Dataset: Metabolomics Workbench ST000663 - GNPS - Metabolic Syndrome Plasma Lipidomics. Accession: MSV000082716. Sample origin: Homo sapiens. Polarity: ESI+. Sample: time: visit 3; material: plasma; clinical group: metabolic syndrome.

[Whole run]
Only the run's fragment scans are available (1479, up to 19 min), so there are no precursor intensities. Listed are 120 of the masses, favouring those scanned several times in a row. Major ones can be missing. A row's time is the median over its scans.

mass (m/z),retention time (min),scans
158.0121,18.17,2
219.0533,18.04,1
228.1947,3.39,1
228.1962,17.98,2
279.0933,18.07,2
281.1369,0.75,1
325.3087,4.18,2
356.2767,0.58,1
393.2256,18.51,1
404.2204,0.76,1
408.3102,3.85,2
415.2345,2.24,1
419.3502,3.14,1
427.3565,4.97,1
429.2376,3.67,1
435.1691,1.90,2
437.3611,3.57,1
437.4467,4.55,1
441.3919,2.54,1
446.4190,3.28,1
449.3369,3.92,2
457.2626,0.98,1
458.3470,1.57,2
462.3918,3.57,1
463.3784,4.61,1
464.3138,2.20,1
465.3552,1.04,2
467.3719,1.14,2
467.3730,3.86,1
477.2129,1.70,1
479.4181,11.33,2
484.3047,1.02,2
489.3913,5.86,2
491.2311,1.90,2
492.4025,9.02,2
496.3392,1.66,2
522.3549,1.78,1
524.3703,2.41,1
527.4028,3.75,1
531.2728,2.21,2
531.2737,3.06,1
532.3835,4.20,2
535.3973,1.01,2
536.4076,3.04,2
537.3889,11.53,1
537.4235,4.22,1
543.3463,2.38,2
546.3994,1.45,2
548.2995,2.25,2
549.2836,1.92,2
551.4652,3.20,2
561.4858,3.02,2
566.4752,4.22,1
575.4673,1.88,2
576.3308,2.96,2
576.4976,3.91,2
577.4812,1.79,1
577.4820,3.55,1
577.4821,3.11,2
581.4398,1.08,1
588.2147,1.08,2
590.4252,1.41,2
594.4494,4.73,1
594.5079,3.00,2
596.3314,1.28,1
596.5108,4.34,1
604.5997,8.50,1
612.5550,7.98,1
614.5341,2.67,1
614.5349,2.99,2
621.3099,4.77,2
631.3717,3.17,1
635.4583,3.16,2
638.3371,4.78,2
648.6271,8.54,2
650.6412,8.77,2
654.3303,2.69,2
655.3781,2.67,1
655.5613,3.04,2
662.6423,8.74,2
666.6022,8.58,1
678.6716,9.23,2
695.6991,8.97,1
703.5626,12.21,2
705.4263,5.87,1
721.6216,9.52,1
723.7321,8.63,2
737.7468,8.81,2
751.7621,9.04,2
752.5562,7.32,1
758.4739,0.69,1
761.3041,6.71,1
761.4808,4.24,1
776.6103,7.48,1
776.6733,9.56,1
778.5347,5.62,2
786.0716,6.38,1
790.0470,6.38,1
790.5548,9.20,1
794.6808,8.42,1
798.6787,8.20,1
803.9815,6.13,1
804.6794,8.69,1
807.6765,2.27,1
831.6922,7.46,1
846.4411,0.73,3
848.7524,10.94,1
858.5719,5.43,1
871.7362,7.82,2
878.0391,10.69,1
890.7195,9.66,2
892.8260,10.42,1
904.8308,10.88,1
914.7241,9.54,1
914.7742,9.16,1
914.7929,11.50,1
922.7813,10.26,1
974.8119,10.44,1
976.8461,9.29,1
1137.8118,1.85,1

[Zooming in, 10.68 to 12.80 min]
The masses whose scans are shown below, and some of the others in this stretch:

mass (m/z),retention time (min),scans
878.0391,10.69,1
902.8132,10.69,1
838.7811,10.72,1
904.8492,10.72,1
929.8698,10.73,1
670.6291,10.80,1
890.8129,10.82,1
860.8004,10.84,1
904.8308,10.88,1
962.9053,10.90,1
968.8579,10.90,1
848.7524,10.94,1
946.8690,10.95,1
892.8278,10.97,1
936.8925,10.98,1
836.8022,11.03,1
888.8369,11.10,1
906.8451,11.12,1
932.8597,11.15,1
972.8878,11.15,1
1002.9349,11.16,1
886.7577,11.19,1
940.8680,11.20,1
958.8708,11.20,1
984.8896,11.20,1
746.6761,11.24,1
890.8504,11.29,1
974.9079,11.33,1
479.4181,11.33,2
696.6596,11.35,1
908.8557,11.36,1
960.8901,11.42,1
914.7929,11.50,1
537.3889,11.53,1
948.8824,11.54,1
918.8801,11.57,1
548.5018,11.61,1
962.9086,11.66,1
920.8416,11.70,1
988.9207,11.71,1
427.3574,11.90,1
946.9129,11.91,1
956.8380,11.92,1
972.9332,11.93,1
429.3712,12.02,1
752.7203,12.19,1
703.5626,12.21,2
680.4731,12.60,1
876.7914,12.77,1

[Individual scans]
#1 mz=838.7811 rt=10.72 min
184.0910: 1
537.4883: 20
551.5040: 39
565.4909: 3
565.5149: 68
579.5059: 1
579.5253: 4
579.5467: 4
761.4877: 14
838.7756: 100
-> triacylglycerol; TG 49:0; C52H100O6; [M+NH4]+. Only the total of carbons and double bonds is known.
Peak assignments: 537.4883 C34H65O4+ | 551.5040 C35H67O4+ | 565.5149 C36H69O4+ | 838.7756 precursor

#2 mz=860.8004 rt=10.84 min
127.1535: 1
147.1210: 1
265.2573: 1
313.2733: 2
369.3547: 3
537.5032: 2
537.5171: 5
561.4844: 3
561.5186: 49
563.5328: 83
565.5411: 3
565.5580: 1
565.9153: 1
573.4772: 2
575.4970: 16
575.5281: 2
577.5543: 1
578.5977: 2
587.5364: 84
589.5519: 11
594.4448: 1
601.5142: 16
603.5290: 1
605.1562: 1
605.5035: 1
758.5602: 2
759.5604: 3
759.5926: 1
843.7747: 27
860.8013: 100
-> [M+NH4]+ of TG O-52:3, C55H102O5; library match, given at the level the spectrum supports.
Peak assignments: 561.4844 C36H65O4+ | 587.5364 C39H71O3+ | 860.8013 precursor

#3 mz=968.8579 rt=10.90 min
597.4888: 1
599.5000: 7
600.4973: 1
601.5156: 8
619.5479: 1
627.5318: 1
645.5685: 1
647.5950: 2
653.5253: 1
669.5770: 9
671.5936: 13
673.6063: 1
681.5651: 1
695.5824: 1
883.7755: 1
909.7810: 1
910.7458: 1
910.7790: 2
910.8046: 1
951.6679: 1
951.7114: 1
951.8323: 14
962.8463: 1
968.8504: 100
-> Level 3: TG 59:5 | C62H110O6 | [M+NH4]+. Sum composition; the individual chains are not resolved.
Peak assignments: 597.4888 C39H65O4+ | 599.5000 C39H67O4+ | 600.4973 C38H66NO4+ | 601.5156 C39H69O4+ | 627.5318 C41H71O4+ | 647.5950 C42H79O4+ | 669.5770 C44H77O4+ | 671.5936 C44H79O4+ | 883.7755 C57H103O6+ loss of C5H11N | 910.7790 C58H104NO6+ loss of C4H10 | 951.8323 C62H111O6+ loss of NH3

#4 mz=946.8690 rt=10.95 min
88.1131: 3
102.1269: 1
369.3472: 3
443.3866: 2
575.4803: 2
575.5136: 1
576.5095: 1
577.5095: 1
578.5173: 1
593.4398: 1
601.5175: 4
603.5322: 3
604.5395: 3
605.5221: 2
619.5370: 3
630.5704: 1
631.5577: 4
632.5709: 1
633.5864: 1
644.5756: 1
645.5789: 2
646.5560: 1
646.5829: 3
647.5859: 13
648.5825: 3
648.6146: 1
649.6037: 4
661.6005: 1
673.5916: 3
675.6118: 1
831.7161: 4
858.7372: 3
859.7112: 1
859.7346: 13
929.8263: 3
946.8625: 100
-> Best ion formula, uncertain: C60H114NO6+. The selected precursor is its M+2 isotope peak.

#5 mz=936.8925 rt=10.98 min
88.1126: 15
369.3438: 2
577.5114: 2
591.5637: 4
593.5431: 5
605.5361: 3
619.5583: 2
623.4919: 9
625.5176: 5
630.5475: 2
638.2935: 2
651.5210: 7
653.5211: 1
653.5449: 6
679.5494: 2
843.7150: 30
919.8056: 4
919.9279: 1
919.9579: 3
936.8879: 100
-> Best ion formula, uncertain: C59H118NO6+.

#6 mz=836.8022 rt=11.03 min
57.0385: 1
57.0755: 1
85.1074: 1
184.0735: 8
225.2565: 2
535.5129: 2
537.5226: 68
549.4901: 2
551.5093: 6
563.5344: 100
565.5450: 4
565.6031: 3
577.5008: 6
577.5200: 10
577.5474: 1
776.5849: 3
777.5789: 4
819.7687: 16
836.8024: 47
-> The ion is C53H106NO5+. This scan alone may not settle the call.

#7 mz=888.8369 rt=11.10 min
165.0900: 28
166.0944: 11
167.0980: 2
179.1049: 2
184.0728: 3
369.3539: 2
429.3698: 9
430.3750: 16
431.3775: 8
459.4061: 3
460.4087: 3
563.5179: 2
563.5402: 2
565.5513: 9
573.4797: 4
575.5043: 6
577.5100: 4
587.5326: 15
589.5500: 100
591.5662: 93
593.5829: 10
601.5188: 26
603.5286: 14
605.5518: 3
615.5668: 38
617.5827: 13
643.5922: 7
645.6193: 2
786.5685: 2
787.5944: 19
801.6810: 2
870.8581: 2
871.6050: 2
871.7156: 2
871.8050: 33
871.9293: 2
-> The ion is C57H110NO5+. This scan alone may not settle the call.

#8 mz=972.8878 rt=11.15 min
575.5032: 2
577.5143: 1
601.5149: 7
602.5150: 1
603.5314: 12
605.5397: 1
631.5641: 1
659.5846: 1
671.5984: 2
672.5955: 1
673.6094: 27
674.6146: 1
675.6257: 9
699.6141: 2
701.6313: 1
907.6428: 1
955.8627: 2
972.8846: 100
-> [M+NH4]+ of TG 59:3, C62H114O6 (rule-based lipid annotation).
Peak assignments: 575.5032 C37H67O4+ | 601.5149 C39H69O4+ | 603.5314 C39H71O4+ | 671.5984 C44H79O4+ | 673.6094 C44H81O4+ | 675.6257 C44H83O4+ | 955.8627 C62H115O6+ loss of NH3 | 972.8846 precursor

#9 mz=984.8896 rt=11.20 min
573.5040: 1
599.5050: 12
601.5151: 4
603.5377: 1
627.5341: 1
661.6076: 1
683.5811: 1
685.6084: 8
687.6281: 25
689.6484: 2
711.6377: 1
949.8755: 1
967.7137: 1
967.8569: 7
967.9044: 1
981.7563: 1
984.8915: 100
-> The ion is C63H118NO6+.
Peak assignments: 599.5050 C39H67O4+ | 601.5151 C39H69O4+ | 603.5377 C39H71O4+ | 627.5341 C41H71O4+ | 685.6084 C45H81O4+ | 687.6281 C45H83O4+ | 689.6484 C45H85O4+ | 984.8915 precursor

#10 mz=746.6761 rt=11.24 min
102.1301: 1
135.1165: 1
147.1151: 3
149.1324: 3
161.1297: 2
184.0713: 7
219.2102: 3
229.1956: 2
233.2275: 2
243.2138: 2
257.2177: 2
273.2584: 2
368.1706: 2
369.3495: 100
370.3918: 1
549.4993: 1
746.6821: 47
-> [M+NH4]+ of CE 24:4, C51H84O2 (rule-based lipid annotation). The chain is known only by its carbons and double bonds.
Peak assignments: 369.3495 C27H45+ | 746.6821 precursor

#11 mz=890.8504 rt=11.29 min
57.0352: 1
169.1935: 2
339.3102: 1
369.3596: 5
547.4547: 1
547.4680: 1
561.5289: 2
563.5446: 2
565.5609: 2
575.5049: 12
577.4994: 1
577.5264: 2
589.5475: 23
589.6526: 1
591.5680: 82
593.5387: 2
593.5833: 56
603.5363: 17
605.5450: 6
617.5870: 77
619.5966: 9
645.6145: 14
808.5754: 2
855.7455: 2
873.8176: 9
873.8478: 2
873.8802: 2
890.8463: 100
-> Best ion formula, uncertain: C57H112NO5+.
Peak assignments: 591.5680 C39H75O3+ | 593.5833 C39H77O3+ | 617.5870 C41H77O3+ | 645.6145 C43H81O3+ | 890.8463 precursor

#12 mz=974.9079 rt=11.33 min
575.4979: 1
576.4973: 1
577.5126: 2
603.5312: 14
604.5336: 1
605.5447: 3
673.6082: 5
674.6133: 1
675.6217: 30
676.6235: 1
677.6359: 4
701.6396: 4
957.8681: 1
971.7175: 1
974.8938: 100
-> Level 3: TG 59:2 | C62H116O6 | [M+NH4]+.
Peak assignments: 603.5312 C39H71O4+ | 673.6082 C44H81O4+ | 701.6396 C46H85O4+

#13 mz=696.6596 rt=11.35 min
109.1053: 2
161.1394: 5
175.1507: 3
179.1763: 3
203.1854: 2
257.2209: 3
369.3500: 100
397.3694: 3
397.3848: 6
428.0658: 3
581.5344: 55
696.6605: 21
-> [M+NH4]+ of CE 20:1, C47H82O2 (rule-based lipid annotation). The chain is known only by its carbons and double bonds.
Peak assignments: 369.3500 C27H45+ | 397.3848 C29H49+ | 696.6605 precursor

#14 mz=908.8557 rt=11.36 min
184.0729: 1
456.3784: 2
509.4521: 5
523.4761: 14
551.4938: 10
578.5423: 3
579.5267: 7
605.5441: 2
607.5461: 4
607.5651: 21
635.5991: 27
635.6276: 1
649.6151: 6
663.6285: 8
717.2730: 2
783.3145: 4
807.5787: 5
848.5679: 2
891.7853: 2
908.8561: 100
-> The ion is C57H114NO6+. This scan alone may not settle the call.
Peak assignments: 607.5651 C39H75O4+ | 635.5991 C41H79O4+ | 649.6151 C42H81O4+ | 663.6285 C43H83O4+ | 908.8561 precursor

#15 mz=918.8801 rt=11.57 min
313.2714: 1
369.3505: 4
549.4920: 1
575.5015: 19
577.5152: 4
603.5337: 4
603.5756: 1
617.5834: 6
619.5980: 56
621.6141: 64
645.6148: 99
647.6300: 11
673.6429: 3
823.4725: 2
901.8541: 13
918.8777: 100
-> Best ion formula, uncertain: C59H116NO5+.
Peak assignments: 369.3505 C27H45+ | 617.5834 C41H77O3+ | 619.5980 C41H79O3+ | 621.6141 C41H81O3+ | 645.6148 C43H81O3+ | 647.6300 C43H83O3+ | 901.8541 C59H113O5+ loss of NH3 | 918.8777 precursor

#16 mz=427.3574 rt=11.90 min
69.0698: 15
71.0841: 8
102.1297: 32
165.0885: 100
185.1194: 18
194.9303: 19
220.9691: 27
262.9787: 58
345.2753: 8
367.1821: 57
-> Best ion formula, uncertain: C29H47O2+. This scan alone may not settle the call.

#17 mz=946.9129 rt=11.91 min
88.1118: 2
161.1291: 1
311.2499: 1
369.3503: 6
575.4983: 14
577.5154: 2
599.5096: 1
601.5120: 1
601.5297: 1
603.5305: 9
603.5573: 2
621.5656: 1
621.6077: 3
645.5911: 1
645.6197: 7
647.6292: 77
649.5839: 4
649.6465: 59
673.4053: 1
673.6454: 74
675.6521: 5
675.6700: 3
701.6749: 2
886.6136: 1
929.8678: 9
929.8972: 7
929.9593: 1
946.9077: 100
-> Best ion formula, uncertain: C61H120NO5+.
Peak assignments: 369.3503 C27H45+ | 645.6197 C43H81O3+ | 647.6292 C43H83O3+ | 649.6465 C43H85O3+ | 673.6454 C45H85O3+ | 946.9077 precursor

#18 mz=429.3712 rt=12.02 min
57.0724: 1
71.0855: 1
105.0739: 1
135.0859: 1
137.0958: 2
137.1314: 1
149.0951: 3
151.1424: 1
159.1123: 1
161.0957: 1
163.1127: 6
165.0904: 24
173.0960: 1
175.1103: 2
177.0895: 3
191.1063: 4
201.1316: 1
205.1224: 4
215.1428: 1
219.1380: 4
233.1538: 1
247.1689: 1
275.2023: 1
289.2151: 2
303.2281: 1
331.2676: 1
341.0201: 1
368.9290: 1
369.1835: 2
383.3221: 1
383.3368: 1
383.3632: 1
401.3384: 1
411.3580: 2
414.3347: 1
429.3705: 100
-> The ion is C29H49O2+.
Peak assignments: 137.0958 C9H13O+ | 149.0951 C10H13O+ | 161.0957 C11H13O+ | 163.1127 C11H15O+ | 165.0904 C10H13O2+ | 191.1063 C12H15O2+ | 205.1224 C13H17O2+ | 219.1380 C14H19O2+ | 275.2023 C18H27O2+ | 289.2151 C19H29O2+ | 401.3384 C27H45O2+ loss of C2H4 | 429.3705 precursor

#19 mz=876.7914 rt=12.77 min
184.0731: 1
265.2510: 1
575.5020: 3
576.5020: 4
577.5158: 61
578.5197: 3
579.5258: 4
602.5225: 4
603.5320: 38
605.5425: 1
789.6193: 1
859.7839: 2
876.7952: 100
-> Best ion formula, uncertain: C55H104NO6+.

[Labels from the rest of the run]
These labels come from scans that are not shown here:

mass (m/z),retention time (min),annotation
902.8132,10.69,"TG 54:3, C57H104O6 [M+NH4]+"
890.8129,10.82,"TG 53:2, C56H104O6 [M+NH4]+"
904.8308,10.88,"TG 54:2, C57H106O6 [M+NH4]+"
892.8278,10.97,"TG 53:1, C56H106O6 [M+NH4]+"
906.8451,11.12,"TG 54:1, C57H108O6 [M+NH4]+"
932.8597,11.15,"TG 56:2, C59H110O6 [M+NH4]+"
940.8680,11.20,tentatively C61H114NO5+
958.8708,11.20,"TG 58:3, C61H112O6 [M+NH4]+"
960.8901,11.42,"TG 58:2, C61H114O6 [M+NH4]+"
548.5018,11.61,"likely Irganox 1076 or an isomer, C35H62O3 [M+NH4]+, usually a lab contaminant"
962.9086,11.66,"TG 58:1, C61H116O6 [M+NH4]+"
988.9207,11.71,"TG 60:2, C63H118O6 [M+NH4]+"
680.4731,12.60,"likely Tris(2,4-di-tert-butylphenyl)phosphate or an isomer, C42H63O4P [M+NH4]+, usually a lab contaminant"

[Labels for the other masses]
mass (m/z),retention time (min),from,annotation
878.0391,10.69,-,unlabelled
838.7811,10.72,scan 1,"TG 49:0, C52H100O6 [M+NH4]+"
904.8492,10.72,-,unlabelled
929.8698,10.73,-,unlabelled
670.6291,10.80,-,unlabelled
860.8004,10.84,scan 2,"putatively TG O-52:3, C55H102O5 [M+NH4]+"
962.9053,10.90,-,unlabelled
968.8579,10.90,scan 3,"TG 59:5, C62H110O6 [M+NH4]+"
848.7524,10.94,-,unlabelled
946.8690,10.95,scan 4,perhaps an isotope peak of C60H114NO6+
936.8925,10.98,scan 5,tentatively C59H118NO6+
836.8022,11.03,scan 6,probably C53H106NO5+
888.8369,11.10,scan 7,probably C57H110NO5+
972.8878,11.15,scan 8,"TG 59:3, C62H114O6 [M+NH4]+"
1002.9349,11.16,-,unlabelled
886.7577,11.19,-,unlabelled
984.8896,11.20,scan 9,C63H118NO6+
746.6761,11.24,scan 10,"CE 24:4, C51H84O2 [M+NH4]+"
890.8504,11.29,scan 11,tentatively C57H112NO5+
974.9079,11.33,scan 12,"TG 59:2, C62H116O6 [M+NH4]+"
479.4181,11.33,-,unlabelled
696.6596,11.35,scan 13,"CE 20:1, C47H82O2 [M+NH4]+"
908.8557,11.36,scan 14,probably C57H114NO6+
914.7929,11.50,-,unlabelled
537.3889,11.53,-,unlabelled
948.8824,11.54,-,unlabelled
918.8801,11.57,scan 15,tentatively C59H116NO5+
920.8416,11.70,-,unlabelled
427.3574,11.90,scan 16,tentatively C29H47O2+
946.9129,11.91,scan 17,tentatively C61H120NO5+
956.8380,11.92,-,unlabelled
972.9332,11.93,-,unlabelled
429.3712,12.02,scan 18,C29H49O2+
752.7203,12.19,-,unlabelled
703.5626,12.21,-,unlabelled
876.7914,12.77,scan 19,perhaps an isotope peak of C55H104NO6+